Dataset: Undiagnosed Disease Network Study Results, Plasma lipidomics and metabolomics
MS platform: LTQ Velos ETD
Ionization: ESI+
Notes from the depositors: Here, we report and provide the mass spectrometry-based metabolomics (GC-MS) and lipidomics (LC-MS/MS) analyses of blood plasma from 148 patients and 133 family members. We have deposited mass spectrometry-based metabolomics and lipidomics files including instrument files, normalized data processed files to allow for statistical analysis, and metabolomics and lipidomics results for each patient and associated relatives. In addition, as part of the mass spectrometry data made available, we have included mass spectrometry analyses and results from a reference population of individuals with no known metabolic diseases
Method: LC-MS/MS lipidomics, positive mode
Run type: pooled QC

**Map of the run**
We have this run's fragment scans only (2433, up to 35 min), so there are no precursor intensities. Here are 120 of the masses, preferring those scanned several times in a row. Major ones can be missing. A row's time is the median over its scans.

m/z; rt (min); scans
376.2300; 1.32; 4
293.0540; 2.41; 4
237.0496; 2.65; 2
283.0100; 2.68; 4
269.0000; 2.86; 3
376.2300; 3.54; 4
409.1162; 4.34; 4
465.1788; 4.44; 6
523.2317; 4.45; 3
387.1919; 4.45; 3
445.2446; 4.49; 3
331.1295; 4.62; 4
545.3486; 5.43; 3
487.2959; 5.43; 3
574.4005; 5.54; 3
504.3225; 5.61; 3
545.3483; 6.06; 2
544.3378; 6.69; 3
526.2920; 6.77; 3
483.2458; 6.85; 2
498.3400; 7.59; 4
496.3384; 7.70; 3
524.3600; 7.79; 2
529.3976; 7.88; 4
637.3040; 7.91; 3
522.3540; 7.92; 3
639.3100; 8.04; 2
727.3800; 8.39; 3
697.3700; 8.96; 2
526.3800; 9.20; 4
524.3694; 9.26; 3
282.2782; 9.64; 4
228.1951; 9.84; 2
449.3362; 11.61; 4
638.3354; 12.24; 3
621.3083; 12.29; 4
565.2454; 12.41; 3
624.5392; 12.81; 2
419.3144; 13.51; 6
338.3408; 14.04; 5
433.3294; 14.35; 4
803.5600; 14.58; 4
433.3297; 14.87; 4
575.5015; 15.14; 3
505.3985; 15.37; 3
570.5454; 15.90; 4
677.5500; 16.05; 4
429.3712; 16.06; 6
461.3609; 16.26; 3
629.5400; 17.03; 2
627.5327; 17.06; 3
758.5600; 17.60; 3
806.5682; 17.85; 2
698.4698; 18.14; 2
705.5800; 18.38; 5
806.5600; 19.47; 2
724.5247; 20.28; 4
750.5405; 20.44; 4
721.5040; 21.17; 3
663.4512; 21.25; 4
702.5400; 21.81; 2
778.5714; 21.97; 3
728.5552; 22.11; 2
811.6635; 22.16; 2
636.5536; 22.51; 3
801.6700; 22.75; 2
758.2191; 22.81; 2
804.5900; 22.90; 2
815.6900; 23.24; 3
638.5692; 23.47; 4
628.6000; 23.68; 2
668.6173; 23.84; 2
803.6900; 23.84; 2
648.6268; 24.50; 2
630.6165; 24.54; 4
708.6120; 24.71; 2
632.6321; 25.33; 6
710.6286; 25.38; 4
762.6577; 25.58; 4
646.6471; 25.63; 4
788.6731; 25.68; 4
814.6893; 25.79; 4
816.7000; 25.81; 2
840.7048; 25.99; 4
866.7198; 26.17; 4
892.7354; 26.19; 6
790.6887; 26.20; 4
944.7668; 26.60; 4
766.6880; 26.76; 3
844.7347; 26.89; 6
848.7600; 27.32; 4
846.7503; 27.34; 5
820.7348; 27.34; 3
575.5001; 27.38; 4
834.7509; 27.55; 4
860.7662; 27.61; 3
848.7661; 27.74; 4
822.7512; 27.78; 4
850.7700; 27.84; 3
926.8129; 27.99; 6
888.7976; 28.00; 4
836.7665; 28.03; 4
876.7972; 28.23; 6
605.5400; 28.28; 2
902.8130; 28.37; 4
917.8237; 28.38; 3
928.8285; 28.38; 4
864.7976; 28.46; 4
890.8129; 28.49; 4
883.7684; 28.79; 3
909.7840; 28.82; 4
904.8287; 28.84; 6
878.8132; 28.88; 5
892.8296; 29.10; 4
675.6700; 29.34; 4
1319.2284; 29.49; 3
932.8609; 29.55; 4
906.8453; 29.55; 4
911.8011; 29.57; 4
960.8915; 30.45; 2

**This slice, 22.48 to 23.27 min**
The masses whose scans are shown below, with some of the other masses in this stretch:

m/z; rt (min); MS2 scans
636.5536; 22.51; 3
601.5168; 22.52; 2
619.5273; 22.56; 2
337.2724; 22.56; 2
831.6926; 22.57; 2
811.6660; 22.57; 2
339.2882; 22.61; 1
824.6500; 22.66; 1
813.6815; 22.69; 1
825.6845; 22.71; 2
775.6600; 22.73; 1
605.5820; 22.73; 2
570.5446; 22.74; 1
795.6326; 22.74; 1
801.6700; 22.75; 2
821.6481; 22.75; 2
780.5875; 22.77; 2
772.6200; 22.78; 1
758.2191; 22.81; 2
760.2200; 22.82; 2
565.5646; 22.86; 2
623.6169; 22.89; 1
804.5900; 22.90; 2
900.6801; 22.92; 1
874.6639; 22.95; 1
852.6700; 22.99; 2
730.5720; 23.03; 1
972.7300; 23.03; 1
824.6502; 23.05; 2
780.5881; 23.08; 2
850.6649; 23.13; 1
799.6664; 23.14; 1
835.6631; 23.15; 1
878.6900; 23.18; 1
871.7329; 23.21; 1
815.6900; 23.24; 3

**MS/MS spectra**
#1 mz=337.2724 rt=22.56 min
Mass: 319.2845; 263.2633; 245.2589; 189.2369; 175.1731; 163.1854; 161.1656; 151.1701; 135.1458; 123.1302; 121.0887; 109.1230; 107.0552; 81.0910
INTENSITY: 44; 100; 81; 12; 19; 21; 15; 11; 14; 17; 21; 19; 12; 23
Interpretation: Best ion formula, uncertain: C21H37O3+. This scan alone may not settle the call.

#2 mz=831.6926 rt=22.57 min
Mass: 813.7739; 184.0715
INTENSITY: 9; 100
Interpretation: Best ion formula, uncertain: C47H96N2O7P+. This scan alone may not settle the call.

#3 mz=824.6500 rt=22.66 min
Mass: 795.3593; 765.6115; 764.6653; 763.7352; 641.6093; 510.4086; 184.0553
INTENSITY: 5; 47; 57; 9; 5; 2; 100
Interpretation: Best ion formula, uncertain: C48H91NO7P+. This scan alone may not settle the call.
Assigned peaks: 765.6115 = C46H86O6P+

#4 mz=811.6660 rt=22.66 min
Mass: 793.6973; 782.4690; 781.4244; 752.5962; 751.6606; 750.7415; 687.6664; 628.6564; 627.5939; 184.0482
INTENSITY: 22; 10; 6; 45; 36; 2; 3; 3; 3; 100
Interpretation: C47H92N2O6P+; most likely C47H91N2O6P as [M+H]+. No structure assigned. This scan alone may not settle the call.
Assigned peaks: 752.5962 = C44H83NO6P+

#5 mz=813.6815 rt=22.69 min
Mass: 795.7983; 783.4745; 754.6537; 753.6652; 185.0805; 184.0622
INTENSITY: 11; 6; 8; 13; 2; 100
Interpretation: Likely the lipid SM 42:2;O2 (C47H93N2O6P, [M+H]+). This scan alone may not settle the call.
Assigned peaks: 184.0622 = C11H8N2O+•

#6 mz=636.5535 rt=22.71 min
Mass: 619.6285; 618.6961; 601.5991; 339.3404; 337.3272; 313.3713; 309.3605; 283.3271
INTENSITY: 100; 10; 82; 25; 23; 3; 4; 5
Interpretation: Best ion formula, uncertain: C39H74NO5+. This scan alone may not settle the call. Some main peaks are unassigned, so the spectrum may be mixed.

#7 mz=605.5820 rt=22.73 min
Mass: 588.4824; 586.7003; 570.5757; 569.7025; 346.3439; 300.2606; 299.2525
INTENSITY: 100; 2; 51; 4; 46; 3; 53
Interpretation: Reads as inorganic or metal-containing ion. This scan alone may not settle the call.

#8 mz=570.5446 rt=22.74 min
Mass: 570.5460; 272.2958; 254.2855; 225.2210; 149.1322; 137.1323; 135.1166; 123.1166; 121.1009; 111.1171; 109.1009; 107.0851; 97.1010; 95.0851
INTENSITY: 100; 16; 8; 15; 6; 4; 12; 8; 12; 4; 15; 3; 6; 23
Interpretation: Small ions: 149.1322 C11H17+, 137.1323 C10H17+, 135.1166 C10H15+, 123.1166 C9H15+, 121.1009 C9H13+, 111.1171 C8H15+, 109.1009 C8H13+, 107.0851 C8H11+, 97.1010 C7H13+, 95.0851 C7H11+.

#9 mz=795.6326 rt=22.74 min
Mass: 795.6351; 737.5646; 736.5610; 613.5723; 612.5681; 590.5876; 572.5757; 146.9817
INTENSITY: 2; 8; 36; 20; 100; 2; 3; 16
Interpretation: C44H89N2NaO6P+; most likely C44H89N2O6P as [M+Na]+. No structure assigned. Likely class: Sphingolipids.
Assigned peaks: 795.6351 = precursor | 736.5610 = C41H80NNaO6P+ | 146.9817 = C2H5NaO4P+

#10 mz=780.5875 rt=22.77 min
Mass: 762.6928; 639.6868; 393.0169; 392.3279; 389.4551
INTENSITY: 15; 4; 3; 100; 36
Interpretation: Best ion formula, uncertain: C45H83NO7P+. Likely class: Glycerophospholipids.
Assigned peaks: 392.3279 = C21H47NO3P+

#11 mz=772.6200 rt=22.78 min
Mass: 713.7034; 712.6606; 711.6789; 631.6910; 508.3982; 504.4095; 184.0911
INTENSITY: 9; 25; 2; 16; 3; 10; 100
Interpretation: Best ion formula, uncertain: C44H87NO7P+. This scan alone may not settle the call. Some main peaks are unassigned, so the spectrum may be mixed.

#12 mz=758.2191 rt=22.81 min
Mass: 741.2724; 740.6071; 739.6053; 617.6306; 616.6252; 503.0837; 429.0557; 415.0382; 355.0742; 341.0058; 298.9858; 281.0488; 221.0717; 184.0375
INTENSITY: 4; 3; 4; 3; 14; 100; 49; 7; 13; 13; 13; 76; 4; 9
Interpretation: Reads as siloxane background ion. This scan alone may not settle the call.

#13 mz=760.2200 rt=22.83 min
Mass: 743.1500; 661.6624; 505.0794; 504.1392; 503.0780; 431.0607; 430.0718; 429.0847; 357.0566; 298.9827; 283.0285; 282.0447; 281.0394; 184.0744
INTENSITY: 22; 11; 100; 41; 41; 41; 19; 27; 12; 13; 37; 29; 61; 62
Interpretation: Reads as siloxane background ion. This scan alone may not settle the call.

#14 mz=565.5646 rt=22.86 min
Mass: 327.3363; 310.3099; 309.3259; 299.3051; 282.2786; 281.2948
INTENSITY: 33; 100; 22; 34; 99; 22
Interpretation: [M+H]+ of C36H72N2O2; probably N-[2-(hexadecanoylamino)ethyl]octadecanamide, CCCCCCCCCCCCCCCCCC(=O)NCCNC(=O)CCCCCCCCCCCCCCC or a near isomer. Likely class: Fatty Acyls.
Assigned peaks: 327.3363 = C20H43N2O+ | 310.3099 = C20H40NO+ | 309.3259 = C20H41N2+ | 299.3051 = C18H39N2O+ | 282.2786 = C18H36NO+ | 281.2948 = C18H37N2+

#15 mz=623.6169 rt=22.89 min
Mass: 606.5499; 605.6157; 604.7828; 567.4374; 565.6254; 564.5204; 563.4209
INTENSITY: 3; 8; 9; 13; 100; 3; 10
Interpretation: Reads as inorganic or metal-containing ion. This scan alone may not settle the call.

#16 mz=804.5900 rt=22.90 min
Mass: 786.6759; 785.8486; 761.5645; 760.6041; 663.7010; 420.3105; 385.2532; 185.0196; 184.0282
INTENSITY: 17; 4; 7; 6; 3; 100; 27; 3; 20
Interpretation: Composition C47H83NO7P+; not identified further. Likely class: Glycerophospholipids. This scan alone may not settle the call.
Assigned peaks: 420.3105 = C25H42NO4+ | 385.2532 = C28H33O+ | 184.0282 = C8H9O3P+•

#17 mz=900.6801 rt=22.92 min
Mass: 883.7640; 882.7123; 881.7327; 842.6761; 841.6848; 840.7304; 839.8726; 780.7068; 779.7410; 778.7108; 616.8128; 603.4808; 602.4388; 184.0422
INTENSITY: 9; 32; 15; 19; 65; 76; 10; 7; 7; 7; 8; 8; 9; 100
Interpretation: Best ion formula, uncertain: C54H95NO7P+. This scan alone may not settle the call.

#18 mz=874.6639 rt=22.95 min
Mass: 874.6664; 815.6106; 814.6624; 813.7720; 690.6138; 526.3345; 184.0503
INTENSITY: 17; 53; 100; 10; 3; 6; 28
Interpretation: Best ion formula, uncertain: C52H93NO7P+. This scan alone may not settle the call.

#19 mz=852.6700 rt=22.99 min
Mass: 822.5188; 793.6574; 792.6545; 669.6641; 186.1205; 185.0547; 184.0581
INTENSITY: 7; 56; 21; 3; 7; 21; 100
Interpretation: Best ion formula, uncertain: C50H93NO7P+. What was isolated is the M+2 isotope of that ion.

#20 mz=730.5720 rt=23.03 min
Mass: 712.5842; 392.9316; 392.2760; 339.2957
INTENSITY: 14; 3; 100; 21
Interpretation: Composition C41H81NO7P+; not identified further.

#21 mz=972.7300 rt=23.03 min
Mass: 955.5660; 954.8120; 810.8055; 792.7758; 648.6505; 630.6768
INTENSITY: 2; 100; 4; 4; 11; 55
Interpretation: Composition C54H102NO13+; not identified further. This scan alone may not settle the call. Some main peaks are unassigned, so the spectrum may be mixed.

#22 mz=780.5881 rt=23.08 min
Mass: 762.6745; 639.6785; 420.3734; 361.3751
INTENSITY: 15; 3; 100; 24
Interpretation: Likely the lipid PE 40:3 (C45H84NO8P, [M+H-H2O]+).

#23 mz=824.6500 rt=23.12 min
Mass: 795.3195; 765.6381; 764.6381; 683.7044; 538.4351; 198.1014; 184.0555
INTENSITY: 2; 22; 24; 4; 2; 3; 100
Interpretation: Best ion formula, uncertain: C48H91NO7P+. This scan alone may not settle the call. Some main peaks are unassigned, so the spectrum may be mixed.

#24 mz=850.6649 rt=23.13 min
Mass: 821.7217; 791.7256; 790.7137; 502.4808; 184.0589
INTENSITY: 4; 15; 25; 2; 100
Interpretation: Composition C50H93NO7P+; not identified further. This scan alone may not settle the call.

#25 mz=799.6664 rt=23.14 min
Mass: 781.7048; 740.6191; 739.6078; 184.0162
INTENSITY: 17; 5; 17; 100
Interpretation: A weak lead: SM 41:2;O2, C46H91N2O6P, [M+H]+. This scan alone may not settle the call.
Assigned peaks: 739.6078 = C43H84N2O5P+ | 184.0162 = C7H7NO3P+

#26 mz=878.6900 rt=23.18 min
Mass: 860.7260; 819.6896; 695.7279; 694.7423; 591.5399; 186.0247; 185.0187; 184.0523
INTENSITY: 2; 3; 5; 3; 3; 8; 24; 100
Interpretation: A weak lead: PC O-44:6, C52H94NO7P, [M+H]+. What was isolated is the M+2 isotope of that ion.

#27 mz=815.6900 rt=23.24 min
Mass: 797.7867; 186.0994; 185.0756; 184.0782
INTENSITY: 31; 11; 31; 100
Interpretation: Best ion formula, uncertain: C47H94N2O6P+. What was isolated is the M+2 isotope of that ion.

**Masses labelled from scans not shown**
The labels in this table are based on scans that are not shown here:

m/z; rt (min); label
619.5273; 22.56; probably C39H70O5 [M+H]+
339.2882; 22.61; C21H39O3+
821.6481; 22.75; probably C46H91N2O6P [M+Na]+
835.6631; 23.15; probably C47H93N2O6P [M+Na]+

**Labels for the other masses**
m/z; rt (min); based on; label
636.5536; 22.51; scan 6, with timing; probably [M+NH4]+ of the molecule that gives 619.5273 (C39H70O5)
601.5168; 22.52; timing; probably [M+H-H2O]+ of the molecule that gives 619.5273 (C39H70O5)
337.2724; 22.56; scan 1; tentatively C21H37O3+
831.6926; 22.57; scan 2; tentatively C47H96N2O7P+
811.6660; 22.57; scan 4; probably C47H91N2O6P [M+H]+
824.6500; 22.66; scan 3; tentatively C48H91NO7P+
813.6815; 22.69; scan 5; likely SM 42:2;O2, C47H93N2O6P [M+H]+
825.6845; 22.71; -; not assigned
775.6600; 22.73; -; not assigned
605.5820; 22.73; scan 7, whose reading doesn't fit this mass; not assigned
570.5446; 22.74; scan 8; not assigned
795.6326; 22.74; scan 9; probably C44H89N2O6P [M+Na]+
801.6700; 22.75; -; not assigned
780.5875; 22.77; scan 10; tentatively C45H83NO7P+
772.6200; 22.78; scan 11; tentatively C44H87NO7P+ (the spectrum may be mixed)
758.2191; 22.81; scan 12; probably a siloxane background ion
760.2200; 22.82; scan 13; probably a siloxane background ion
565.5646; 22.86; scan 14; likely N-[2-(hexadecanoylamino)ethyl]octadecanamide or an isomer, C36H72N2O2 [M+H]+, usually a lab contaminant
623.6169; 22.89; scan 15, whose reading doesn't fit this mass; not assigned
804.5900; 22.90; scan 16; probably C47H83NO7P+
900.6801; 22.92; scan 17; tentatively C54H95NO7P+
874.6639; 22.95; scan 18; tentatively C52H93NO7P+
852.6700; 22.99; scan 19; perhaps an isotope peak of C50H93NO7P+
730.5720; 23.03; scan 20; probably C41H81NO7P+
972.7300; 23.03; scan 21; probably C54H102NO13+ (the spectrum may be mixed)
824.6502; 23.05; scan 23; tentatively C48H91NO7P+ (the spectrum may be mixed)
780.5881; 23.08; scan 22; likely PE 40:3, C45H84NO8P [M+H-H2O]+
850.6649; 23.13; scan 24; probably C50H93NO7P+
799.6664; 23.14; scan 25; tentatively SM 41:2;O2, C46H91N2O6P [M+H]+
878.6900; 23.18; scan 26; perhaps an isotope peak of C52H95NO7P+
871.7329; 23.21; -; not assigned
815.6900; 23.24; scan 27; perhaps an isotope peak of C47H94N2O6P+

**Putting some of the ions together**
- At 22.56 min, 3 masses probably come from one molecule, C39H70O5: 619.5273 [M+H]+, 636.5536 [M+NH4]+ and 601.5168 [M+H-H2O]+.